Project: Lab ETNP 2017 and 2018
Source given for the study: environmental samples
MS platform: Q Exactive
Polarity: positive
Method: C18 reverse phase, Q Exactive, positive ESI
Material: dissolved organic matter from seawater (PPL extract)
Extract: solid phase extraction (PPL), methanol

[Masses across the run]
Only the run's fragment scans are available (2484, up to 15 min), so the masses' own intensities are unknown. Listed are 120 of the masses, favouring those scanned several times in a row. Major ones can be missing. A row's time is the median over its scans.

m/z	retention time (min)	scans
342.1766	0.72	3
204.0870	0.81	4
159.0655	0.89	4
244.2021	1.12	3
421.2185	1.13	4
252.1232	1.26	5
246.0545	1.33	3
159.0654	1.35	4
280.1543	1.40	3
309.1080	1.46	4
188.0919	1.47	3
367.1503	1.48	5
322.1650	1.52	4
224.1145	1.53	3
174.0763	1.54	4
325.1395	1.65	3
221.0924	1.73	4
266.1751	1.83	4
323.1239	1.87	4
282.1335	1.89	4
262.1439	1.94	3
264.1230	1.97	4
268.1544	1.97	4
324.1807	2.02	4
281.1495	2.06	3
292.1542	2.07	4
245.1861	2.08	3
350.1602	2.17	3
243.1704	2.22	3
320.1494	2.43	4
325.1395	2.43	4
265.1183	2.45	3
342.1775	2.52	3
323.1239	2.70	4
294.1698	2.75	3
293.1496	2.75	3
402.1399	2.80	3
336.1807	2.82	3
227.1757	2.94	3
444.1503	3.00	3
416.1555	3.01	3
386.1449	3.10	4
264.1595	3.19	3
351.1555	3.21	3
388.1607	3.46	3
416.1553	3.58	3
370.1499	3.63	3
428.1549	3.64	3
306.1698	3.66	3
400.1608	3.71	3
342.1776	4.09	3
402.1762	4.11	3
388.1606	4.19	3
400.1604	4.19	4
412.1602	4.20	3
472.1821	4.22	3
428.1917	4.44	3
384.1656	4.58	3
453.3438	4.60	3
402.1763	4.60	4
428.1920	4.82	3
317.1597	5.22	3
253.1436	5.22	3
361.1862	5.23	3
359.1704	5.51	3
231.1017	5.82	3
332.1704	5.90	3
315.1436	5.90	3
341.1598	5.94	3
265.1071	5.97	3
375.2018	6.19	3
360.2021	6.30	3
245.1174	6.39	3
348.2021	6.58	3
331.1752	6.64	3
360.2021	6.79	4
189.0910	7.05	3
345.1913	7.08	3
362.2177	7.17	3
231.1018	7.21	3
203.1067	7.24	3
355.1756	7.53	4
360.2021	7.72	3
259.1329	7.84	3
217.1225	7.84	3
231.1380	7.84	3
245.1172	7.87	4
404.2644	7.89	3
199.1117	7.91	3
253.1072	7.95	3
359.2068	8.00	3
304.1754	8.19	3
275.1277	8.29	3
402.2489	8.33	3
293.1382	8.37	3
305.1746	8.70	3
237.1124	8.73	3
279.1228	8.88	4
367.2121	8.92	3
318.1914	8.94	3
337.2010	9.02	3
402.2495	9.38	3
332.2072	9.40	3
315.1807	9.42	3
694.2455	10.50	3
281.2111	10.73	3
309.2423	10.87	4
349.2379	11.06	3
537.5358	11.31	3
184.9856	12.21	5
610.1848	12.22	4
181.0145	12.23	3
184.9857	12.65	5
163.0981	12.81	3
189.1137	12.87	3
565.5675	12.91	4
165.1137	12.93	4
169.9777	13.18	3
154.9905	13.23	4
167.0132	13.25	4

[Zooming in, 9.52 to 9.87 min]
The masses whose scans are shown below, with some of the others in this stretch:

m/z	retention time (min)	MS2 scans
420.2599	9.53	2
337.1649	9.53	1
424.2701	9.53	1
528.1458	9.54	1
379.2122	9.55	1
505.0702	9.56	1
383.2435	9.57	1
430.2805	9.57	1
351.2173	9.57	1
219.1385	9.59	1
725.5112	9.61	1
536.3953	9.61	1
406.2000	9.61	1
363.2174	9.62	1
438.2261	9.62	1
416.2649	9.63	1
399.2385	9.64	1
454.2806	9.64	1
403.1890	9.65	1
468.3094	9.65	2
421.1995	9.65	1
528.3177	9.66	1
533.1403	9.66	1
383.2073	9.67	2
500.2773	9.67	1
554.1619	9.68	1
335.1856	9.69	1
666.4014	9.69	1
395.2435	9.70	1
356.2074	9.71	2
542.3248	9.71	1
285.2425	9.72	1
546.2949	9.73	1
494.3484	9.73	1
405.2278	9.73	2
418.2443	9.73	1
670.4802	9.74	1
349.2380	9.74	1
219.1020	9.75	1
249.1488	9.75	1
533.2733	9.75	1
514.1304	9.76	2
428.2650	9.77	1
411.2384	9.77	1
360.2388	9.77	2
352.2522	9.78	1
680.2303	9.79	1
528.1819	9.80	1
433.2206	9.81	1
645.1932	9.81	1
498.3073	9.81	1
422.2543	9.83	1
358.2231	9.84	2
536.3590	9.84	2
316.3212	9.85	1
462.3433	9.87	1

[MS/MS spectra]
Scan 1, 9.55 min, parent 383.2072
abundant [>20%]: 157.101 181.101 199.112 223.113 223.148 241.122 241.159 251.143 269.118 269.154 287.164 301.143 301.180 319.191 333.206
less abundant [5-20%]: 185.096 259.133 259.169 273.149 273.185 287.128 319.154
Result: Ion C20H31O7+, likely [M+H]+ of C20H30O7; structure open.
Peaks: 157.101 = C12H13+ | 181.101 = C14H13+ | 185.096 = C13H13O+ | 199.112 = C14H15O+ | 223.148 = C17H19+ | 241.159 = C17H21O+ | 251.143 = C18H19O+ | 259.169 = C17H23O2+ | 269.118 = C17H17O3+ | 269.154 = C18H21O2+ | 273.149 = C17H21O3+ | 273.185 = C18H25O2+ | 287.128 = C17H19O4+ | 287.164 = C18H23O3+ | 301.143 = C18H21O4+ | 301.180 = C19H25O3+ | 319.154 = C18H23O5+ | 319.191 = C19H27O4+

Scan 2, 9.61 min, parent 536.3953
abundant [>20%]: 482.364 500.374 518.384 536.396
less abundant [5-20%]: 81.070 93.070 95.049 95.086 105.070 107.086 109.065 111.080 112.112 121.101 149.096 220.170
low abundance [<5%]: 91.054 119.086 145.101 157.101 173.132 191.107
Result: Ion C31H54NO6+, likely [M+H]+ of C31H53NO6; structure open.
Peaks: 81.070 = C6H9+ | 91.054 = C7H7+ | 93.070 = C7H9+ | 95.049 = C6H7O+ | 95.086 = C7H11+ | 105.070 = C8H9+ | 107.086 = C8H11+ | 109.065 = C7H9O+ | 111.080 = C7H11O+ | 112.112 = C7H14N+ | 119.086 = C9H11+ | 121.101 = C9H13+ | 145.101 = C11H13+ | 149.096 = C10H13O+ | 157.101 = C12H13+ | 173.132 = C13H17+ | 191.107 = C12H15O2+ | 220.170 = C14H22NO+ | 482.364 = C31H48NO3+ | 500.374 = C31H50NO4+ | 518.384 = C31H52NO5+ | 536.396 = C31H54NO6+ (precursor)

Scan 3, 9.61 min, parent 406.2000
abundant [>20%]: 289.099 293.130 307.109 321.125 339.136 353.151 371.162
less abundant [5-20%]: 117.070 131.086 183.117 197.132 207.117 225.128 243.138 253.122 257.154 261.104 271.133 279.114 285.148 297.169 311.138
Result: Tentative composition C19H33ClNO6+.
Peaks: 117.070 = C9H9+ | 131.086 = C10H11+ | 183.117 = C14H15+ | 197.132 = C15H17+ | 207.117 = C16H15+ | 225.128 = C16H17O+ | 243.138 = C16H19O2+ | 257.154 = C17H21O2+ | 261.104 = C16H18ClO+ | 279.114 = C16H20ClO2+ | 289.099 = C17H18ClO2+ | 293.130 = C17H22ClO2+ | 297.169 = C16H25O5+ | 307.109 = C17H20ClO3+ | 321.125 = C18H22ClO3+ | 339.136 = C18H24ClO4+ | 353.151 = C19H26ClO4+ | 371.162 = C19H28ClO5+

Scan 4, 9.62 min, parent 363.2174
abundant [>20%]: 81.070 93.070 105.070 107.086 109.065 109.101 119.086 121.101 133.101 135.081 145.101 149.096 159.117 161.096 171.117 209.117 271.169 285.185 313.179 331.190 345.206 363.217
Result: The ion is C21H31O5+.
Peaks: 81.070 = C6H9+ | 93.070 = C7H9+ | 105.070 = C8H9+ | 107.086 = C8H11+ | 109.065 = C7H9O+ | 109.101 = C8H13+ | 119.086 = C9H11+ | 121.101 = C9H13+ | 133.101 = C10H13+ | 135.081 = C9H11O+ | 145.101 = C11H13+ | 149.096 = C10H13O+ | 159.117 = C12H15+ | 161.096 = C11H13O+ | 171.117 = C13H15+ | 209.117 = C12H17O3+ | 271.169 = C18H23O2+ | 285.185 = C19H25O2+ | 313.179 = C20H25O3+ | 331.190 = C20H27O4+ | 345.206 = C21H29O4+ | 363.217 = C21H31O5+ (precursor)

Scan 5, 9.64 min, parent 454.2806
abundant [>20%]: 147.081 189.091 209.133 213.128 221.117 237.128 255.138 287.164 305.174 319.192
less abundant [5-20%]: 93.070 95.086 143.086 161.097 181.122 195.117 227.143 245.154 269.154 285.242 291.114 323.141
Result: Tentative composition C24H40NO7+.
Peaks: 93.070 = C7H9+ | 95.086 = C7H11+ | 143.086 = C11H11+ | 147.081 = C10H11O+ | 161.097 = C11H13O+ | 181.122 = C11H17O2+ | 189.091 = C12H13O2+ | 195.117 = C15H15+ | 209.133 = C16H17+ | 213.128 = C15H17O+ | 221.117 = C13H17O3+ | 227.143 = C16H19O+ | 237.128 = C17H17O+ | 245.154 = C16H21O2+ | 285.242 = C17H33O3+ | 305.174 = C18H25O4+ | 319.192 = C19H27O4+

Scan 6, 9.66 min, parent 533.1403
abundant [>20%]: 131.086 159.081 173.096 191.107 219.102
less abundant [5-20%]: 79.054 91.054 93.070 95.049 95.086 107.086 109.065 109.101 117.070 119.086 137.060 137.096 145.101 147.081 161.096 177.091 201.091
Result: Fragments with one fitting formula: 145.101 C11H13+, 137.096 C9H13O+, 137.060 C8H9O2+, 131.086 C10H11+, 119.086 C9H11+, 117.070 C9H9+, 109.101 C8H13+, 109.065 C7H9O+, 107.086 C8H11+, 95.086 C7H11+, 95.049 C6H7O+, 93.070 C7H9+, 91.054 C7H7+, 79.054 C6H7+. Ranked ion formulas (unconfirmed): C24H25N2O12+ 0.41. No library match.

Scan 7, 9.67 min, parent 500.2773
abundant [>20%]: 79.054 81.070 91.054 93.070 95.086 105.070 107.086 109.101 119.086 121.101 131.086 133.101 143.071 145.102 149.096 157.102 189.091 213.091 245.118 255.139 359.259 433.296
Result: Level 3: LPE 20:5 | C25H42NO7P | [M+H]+.
Peaks: 79.054 = C6H7+ | 81.070 = C6H9+ | 91.054 = C7H7+ | 93.070 = C7H9+ | 95.086 = C7H11+ | 105.070 = C8H9+ | 107.086 = C8H11+ | 109.101 = C8H13+ | 119.086 = C9H11+ | 121.101 = C9H13+ | 131.086 = C10H11+ | 133.101 = C10H13+ | 143.071 = C7H11O3+ | 145.102 = C11H13+ | 149.096 = C10H13O+ | 157.102 = C12H13+ | 189.091 = C12H13O2+ | 213.091 = C14H13O2+ | 245.118 = C15H17O3+ | 255.139 = C17H19O2+ | 359.259 = C23H35O3+

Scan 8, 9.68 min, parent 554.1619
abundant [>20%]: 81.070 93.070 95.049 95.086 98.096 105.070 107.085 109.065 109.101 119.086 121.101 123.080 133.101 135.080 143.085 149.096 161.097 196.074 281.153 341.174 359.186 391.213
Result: Fragments with one fitting formula: 149.096 C10H13O+, 143.085 C11H11+, 135.080 C9H11O+, 133.101 C10H13+, 123.080 C8H11O+, 121.101 C9H13+, 119.086 C9H11+, 109.101 C8H13+, 109.065 C7H9O+, 107.085 C8H11+, 105.070 C8H9+, 98.096 C6H12N+, 95.086 C7H11+, 95.049 C6H7O+, 93.070 C7H9+, 81.070 C6H9+. Ranked ion formulas (unconfirmed): C23H28N3O13+ 0.16. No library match.

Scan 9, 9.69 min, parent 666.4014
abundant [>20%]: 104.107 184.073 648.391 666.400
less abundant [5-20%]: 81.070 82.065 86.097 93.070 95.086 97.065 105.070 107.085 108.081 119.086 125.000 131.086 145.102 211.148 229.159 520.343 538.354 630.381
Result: Level 4: C39H56NO8+.
Peaks: 81.070 = C6H9+ | 82.065 = C5H8N+ | 86.097 = C5H12N+ | 93.070 = C7H9+ | 95.086 = C7H11+ | 97.065 = C6H9O+ | 104.107 = C5H14NO+ | 105.070 = C8H9+ | 107.085 = C8H11+ | 108.081 = C7H10N+ | 119.086 = C9H11+ | 131.086 = C10H11+ | 145.102 = C11H13+ | 211.148 = C16H19+ | 229.159 = C16H21O+ | 520.343 = C33H46NO4+ | 538.354 = C33H48NO5+ | 630.381 = C39H52NO6+ | 648.391 = C39H54NO7+ | 666.400 = C39H56NO8+ (precursor)

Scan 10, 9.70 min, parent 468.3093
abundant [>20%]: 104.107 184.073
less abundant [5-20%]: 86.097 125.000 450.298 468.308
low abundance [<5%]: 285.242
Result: Lipid: LPC 14:0 (C22H46NO7P, [M+H]+).
Peaks: 86.097 = C5H12N+ | 104.107 = C5H14NO+ | 125.000 = C2H6O4P+ | 184.073 = C5H15NO4P+ | 450.298 = C22H45NO6P+ | 468.308 = C22H47NO7P+ (precursor)

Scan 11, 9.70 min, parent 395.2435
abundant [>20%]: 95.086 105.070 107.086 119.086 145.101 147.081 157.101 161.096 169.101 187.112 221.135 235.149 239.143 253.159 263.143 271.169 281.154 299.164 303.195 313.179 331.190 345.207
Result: Ion C22H35O6+, likely [M+H]+ of C22H34O6; structure open.
Peaks: 95.086 = C7H11+ | 105.070 = C8H9+ | 107.086 = C8H11+ | 119.086 = C9H11+ | 145.101 = C11H13+ | 147.081 = C10H11O+ | 157.101 = C12H13+ | 161.096 = C11H13O+ | 169.101 = C13H13+ | 187.112 = C13H15O+ | 263.143 = C19H19O+ | 281.154 = C19H21O2+ | 299.164 = C19H23O3+ | 303.195 = C19H27O3+ | 313.179 = C20H25O3+ | 331.190 = C20H27O4+ | 345.207 = C21H29O4+

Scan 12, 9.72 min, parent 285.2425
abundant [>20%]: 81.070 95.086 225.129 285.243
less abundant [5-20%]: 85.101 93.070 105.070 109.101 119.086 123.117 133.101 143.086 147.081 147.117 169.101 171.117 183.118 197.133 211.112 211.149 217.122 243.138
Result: The ion is C17H33O3+.
Peaks: 81.070 = C6H9+ | 85.101 = C6H13+ | 93.070 = C7H9+ | 95.086 = C7H11+ | 105.070 = C8H9+ | 109.101 = C8H13+ | 119.086 = C9H11+ | 123.117 = C9H15+ | 133.101 = C10H13+ | 147.117 = C11H15+ | 285.243 = C17H33O3+ (precursor)

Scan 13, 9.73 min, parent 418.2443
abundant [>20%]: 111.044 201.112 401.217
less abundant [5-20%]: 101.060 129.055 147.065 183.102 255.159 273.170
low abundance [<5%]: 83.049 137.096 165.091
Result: The ion is C20H36NO8+. Likely class: Carboxylic acids and derivatives.
Peaks: 83.049 = C5H7O+ | 101.060 = C5H9O2+ | 111.044 = C6H7O2+ | 129.055 = C6H9O3+ | 147.065 = C6H11O4+ | 183.102 = C10H15O3+ | 201.112 = C10H17O4+ | 255.159 = C14H23O4+ | 273.170 = C14H25O5+ | 401.217 = C20H33O8+

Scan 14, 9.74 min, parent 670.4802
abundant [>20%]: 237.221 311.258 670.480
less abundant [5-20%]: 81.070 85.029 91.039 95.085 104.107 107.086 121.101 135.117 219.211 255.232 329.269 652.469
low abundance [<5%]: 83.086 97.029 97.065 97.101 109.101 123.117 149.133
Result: Mass differences fit H2O to 652.469. Ranked ion formulas (unconfirmed): C37H69NO7P+ 0.66; C39H64N3O6+ 0.28. The first would be C37H68NO7P as [M+H]+. Assuming C37H69NO7P+: assigned product ions: 652.469 C37H67NO6P+, 329.269 C19H37O4+, 311.258 C19H35O3+, 255.232 C16H31O2+, 237.221 C16H29O+, 219.211 C16H27+, 149.133 C11H17+, 135.117 C10H15+, 123.117 C9H15+, 121.101 C9H13+, 109.101 C8H13+, 107.086 C8H11+, 104.107 C5H14NO+, 97.101 C7H13+, 97.065 C6H9O+, 97.029 C5H5O2+, 95.085 C7H11+, 91.039 C3H7O3+, 85.029 C4H5O2+, 83.086 C6H11+, 81.070 C6H9+. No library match.

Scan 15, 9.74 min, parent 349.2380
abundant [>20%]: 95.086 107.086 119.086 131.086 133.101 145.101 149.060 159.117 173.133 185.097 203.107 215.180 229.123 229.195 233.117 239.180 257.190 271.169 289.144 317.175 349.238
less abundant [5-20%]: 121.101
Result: The ion is C21H33O4+.
Peaks: 95.086 = C7H11+ | 107.086 = C8H11+ | 119.086 = C9H11+ | 121.101 = C9H13+ | 131.086 = C10H11+ | 133.101 = C10H13+ | 145.101 = C11H13+ | 149.060 = C9H9O2+ | 159.117 = C12H15+ | 173.133 = C13H17+ | 185.097 = C13H13O+ | 203.107 = C13H15O2+ | 215.180 = C16H23+ | 229.195 = C17H25+ | 233.117 = C14H17O3+ | 239.180 = C18H23+ | 257.190 = C18H25O+ | 271.169 = C18H23O2+ | 349.238 = C21H33O4+ (precursor)

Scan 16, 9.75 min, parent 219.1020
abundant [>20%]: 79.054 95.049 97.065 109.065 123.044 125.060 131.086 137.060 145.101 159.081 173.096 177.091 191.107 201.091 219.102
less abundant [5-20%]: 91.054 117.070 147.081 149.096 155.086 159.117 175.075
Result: The ion is C13H15O3+.
Peaks: 79.054 = C6H7+ | 91.054 = C7H7+ | 95.049 = C6H7O+ | 97.065 = C6H9O+ | 109.065 = C7H9O+ | 117.070 = C9H9+ | 123.044 = C7H7O2+ | 125.060 = C7H9O2+ | 131.086 = C10H11+ | 137.060 = C8H9O2+ | 145.101 = C11H13+ | 147.081 = C10H11O+ | 149.096 = C10H13O+ | 155.086 = C12H11+ | 159.081 = C11H11O+ | 173.096 = C12H13O+ | 175.075 = C11H11O2+ | 177.091 = C11H13O2+ | 191.107 = C12H15O2+ | 201.091 = C13H13O2+ | 219.102 = C13H15O3+ (precursor)

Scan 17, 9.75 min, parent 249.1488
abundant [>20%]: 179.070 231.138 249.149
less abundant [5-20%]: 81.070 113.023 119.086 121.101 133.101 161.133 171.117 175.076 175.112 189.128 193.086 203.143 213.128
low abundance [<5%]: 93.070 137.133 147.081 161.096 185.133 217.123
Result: The ion is C15H21O3+.
Peaks: 81.070 = C6H9+ | 93.070 = C7H9+ | 113.023 = C5H5O3+ | 119.086 = C9H11+ | 121.101 = C9H13+ | 133.101 = C10H13+ | 137.133 = C10H17+ | 147.081 = C10H11O+ | 161.096 = C11H13O+ | 161.133 = C12H17+ | 171.117 = C13H15+ | 175.076 = C11H11O2+ | 175.112 = C12H15O+ | 179.070 = C10H11O3+ | 185.133 = C14H17+ | 189.128 = C13H17O+ | 193.086 = C11H13O3+ | 203.143 = C14H19O+ | 213.128 = C15H17O+ | 217.123 = C14H17O2+ | 231.138 = C15H19O2+ | 249.149 = C15H21O3+ (precursor)

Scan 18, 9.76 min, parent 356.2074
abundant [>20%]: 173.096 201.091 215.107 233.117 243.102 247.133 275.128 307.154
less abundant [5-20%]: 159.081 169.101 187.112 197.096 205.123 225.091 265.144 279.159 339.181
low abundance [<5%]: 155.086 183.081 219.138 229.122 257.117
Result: Ion C18H30NO6+, likely [M+NH4]+ of C18H26O6; structure open.
Peaks: 155.086 = C12H11+ | 159.081 = C11H11O+ | 169.101 = C13H13+ | 173.096 = C12H13O+ | 183.081 = C13H11O+ | 187.112 = C13H15O+ | 205.123 = C13H17O2+ | 219.138 = C14H19O2+ | 225.091 = C15H13O2+ | 229.122 = C15H17O2+ | 243.102 = C15H15O3+ | 247.133 = C15H19O3+ | 257.117 = C16H17O3+ | 265.144 = C15H21O4+ | 275.128 = C16H19O4+ | 279.159 = C16H23O4+ | 307.154 = C17H23O5+ | 339.181 = C18H27O6+

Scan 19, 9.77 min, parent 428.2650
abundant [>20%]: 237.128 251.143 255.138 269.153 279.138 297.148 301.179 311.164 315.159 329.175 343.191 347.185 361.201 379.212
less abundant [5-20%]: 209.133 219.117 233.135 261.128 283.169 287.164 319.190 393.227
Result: Ion C22H38NO7+, likely [M+NH4]+ of C22H34O7; structure open.
Peaks: 209.133 = C16H17+ | 219.117 = C17H15+ | 283.169 = C19H23O2+ | 297.148 = C19H21O3+ | 301.179 = C19H25O3+ | 311.164 = C20H23O3+ | 315.159 = C19H23O4+ | 319.190 = C19H27O4+ | 329.175 = C20H25O4+ | 343.191 = C21H27O4+ | 347.185 = C20H27O5+ | 361.201 = C21H29O5+ | 379.212 = C21H31O6+ | 393.227 = C22H33O6+

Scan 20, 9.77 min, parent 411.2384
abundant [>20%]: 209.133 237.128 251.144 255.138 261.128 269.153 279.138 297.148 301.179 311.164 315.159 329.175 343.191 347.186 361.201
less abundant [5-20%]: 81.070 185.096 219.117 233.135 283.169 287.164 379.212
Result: Elutes with scan 19, and the two masses fit one molecule, C22H34O7, as [M+NH4]+ there and [M+H]+ here. The ion is then C22H35O7+.
Peaks: 81.070 = C6H9+ | 185.096 = C13H13O+ | 209.133 = C16H17+ | 219.117 = C17H15+ | 279.138 = C19H19O2+ | 283.169 = C19H23O2+ | 297.148 = C19H21O3+ | 301.179 = C19H25O3+ | 311.164 = C20H23O3+ | 315.159 = C19H23O4+ | 329.175 = C20H25O4+ | 343.191 = C21H27O4+ | 347.186 = C20H27O5+ | 361.201 = C21H29O5+ | 379.212 = C21H31O6+

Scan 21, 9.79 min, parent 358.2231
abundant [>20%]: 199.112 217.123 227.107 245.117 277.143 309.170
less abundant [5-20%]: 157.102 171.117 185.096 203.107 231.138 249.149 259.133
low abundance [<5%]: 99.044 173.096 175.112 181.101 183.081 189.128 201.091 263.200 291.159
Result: Ion C18H32NO6+, likely [M+NH4]+ of C18H28O6; structure open.
Peaks: 157.102 = C12H13+ | 171.117 = C13H15+ | 181.101 = C14H13+ | 185.096 = C13H13O+ | 227.107 = C15H15O2+ | 231.138 = C15H19O2+ | 245.117 = C15H17O3+ | 249.149 = C15H21O3+ | 259.133 = C16H19O3+ | 277.143 = C16H21O4+ | 309.170 = C17H25O5+

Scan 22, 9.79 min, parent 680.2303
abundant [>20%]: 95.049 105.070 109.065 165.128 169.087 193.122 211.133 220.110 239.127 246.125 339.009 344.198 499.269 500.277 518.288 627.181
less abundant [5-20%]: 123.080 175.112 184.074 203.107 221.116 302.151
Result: Fragments with one fitting formula: 169.087 C9H13O3+, 165.128 C11H17O+, 123.080 C8H11O+, 109.065 C7H9O+, 105.070 C8H9+, 95.049 C6H7O+. Ranked ion formulas (unconfirmed): C30H38N3O15+ 0.38. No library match.

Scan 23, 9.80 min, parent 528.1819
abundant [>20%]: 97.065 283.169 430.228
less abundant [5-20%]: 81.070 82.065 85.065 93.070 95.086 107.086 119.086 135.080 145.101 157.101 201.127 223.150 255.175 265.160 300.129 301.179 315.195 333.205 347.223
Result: Fragments with one fitting formula: 157.101 C12H13+, 145.101 C11H13+, 135.080 C9H11O+, 119.086 C9H11+, 107.086 C8H11+, 97.065 C6H9O+, 95.086 C7H11+, 93.070 C7H9+, 85.065 C5H9O+, 82.065 C5H8N+, 81.070 C6H9+. No confident formula. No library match.

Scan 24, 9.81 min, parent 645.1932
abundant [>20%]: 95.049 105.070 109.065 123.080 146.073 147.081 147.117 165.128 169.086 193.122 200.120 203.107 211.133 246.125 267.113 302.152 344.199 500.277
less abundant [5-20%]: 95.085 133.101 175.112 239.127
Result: Fragments with one fitting formula: 169.086 C9H13O3+, 165.128 C11H17O+, 147.117 C11H15+, 133.101 C10H13+, 123.080 C8H11O+, 109.065 C7H9O+, 105.070 C8H9+, 95.085 C7H11+, 95.049 C6H7O+. Ranked ion formulas (unconfirmed): C30H33N2O14+ 0.20. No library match.

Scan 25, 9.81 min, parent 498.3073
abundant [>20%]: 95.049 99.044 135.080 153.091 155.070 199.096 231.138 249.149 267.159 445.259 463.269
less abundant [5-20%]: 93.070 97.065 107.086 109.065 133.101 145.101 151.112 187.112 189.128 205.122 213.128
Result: Ion C26H44NO8+, likely [M+NH4]+ of C26H40O8; structure open.
Peaks: 93.070 = C7H9+ | 95.049 = C6H7O+ | 97.065 = C6H9O+ | 99.044 = C5H7O2+ | 107.086 = C8H11+ | 109.065 = C7H9O+ | 133.101 = C10H13+ | 135.080 = C9H11O+ | 145.101 = C11H13+ | 151.112 = C10H15O+ | 153.091 = C9H13O2+ | 155.070 = C8H11O3+ | 187.112 = C13H15O+ | 189.128 = C13H17O+ | 199.096 = C10H15O4+ | 205.122 = C13H17O2+ | 213.128 = C15H17O+ | 231.138 = C15H19O2+ | 249.149 = C15H21O3+ | 267.159 = C15H23O4+ | 445.259 = C26H37O6+ | 463.269 = C26H39O7+

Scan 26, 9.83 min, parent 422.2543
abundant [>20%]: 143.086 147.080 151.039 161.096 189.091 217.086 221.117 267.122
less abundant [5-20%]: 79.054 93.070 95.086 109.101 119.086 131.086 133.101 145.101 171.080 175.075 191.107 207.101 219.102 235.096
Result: The ion is C23H36NO6+.
Peaks: 79.054 = C6H7+ | 93.070 = C7H9+ | 95.086 = C7H11+ | 109.101 = C8H13+ | 119.086 = C9H11+ | 131.086 = C10H11+ | 133.101 = C10H13+ | 143.086 = C11H11+ | 145.101 = C11H13+ | 147.080 = C10H11O+ | 151.039 = C8H7O3+ | 161.096 = C11H13O+ | 171.080 = C12H11O+ | 175.075 = C11H11O2+ | 189.091 = C12H13O2+ | 191.107 = C12H15O2+ | 207.101 = C12H15O3+ | 217.086 = C13H13O3+ | 219.102 = C13H15O3+ | 221.117 = C13H17O3+ | 235.096 = C13H15O4+ | 267.122 = C14H19O5+

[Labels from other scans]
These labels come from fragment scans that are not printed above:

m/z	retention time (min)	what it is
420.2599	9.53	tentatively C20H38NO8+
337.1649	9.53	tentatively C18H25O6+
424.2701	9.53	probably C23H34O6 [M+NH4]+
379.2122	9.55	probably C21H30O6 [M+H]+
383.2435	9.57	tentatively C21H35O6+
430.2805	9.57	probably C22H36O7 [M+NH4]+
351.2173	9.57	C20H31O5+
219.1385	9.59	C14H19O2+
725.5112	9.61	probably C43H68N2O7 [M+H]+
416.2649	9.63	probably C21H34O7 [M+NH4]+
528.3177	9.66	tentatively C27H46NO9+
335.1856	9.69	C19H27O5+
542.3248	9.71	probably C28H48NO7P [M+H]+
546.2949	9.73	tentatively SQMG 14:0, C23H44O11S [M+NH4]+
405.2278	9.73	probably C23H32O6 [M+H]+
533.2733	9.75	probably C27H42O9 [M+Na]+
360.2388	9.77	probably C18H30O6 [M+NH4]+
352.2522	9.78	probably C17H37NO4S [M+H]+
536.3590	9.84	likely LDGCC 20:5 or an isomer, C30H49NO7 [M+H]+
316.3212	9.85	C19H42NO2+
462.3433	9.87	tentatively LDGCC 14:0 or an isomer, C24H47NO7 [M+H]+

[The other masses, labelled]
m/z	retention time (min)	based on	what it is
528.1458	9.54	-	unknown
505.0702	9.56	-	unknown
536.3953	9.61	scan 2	probably C31H53NO6 [M+H]+
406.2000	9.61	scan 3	tentatively C19H33ClNO6+
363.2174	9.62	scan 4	C21H31O5+
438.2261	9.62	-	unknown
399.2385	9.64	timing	probably [M+H]+ of the molecule that gives 416.2649 (C21H34O7)
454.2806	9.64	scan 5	tentatively C24H40NO7+
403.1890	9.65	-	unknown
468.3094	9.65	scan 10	LPC 14:0, C22H46NO7P [M+H]+
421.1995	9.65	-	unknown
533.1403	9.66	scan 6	unknown
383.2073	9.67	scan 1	probably C20H30O7 [M+H]+
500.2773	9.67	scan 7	LPE 20:5, C25H42NO7P [M+H]+
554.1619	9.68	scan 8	unknown
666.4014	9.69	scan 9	C39H56NO8+
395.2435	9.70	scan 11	probably C22H34O6 [M+H]+
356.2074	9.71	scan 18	probably C18H26O6 [M+NH4]+
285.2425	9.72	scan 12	C17H33O3+
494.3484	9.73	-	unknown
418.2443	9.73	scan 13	C20H36NO8+
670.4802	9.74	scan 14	unknown
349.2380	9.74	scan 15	C21H33O4+
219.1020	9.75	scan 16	C13H15O3+
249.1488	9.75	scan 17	C15H21O3+
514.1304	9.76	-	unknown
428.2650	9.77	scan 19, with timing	probably [M+NH4]+ of the molecule that gives 411.2384 (C22H34O7)
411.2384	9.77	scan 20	probably C22H34O7 [M+H]+
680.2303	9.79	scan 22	unknown
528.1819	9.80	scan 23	unknown
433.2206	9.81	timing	probably [M+Na]+ of the molecule that gives 411.2384 (C22H34O7)
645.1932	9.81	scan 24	unknown
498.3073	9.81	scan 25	probably C26H40O8 [M+NH4]+
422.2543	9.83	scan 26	C23H36NO6+
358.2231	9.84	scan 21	probably C18H28O6 [M+NH4]+

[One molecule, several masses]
- At 9.63 min, 2 masses probably come from one molecule, C21H34O7: 416.2649 [M+NH4]+ and 399.2385 [M+H]+.
- At 9.77 min, 3 masses probably come from one molecule, C22H34O7: 411.2384 [M+H]+, 433.2206 [M+Na]+ and 428.2650 [M+NH4]+.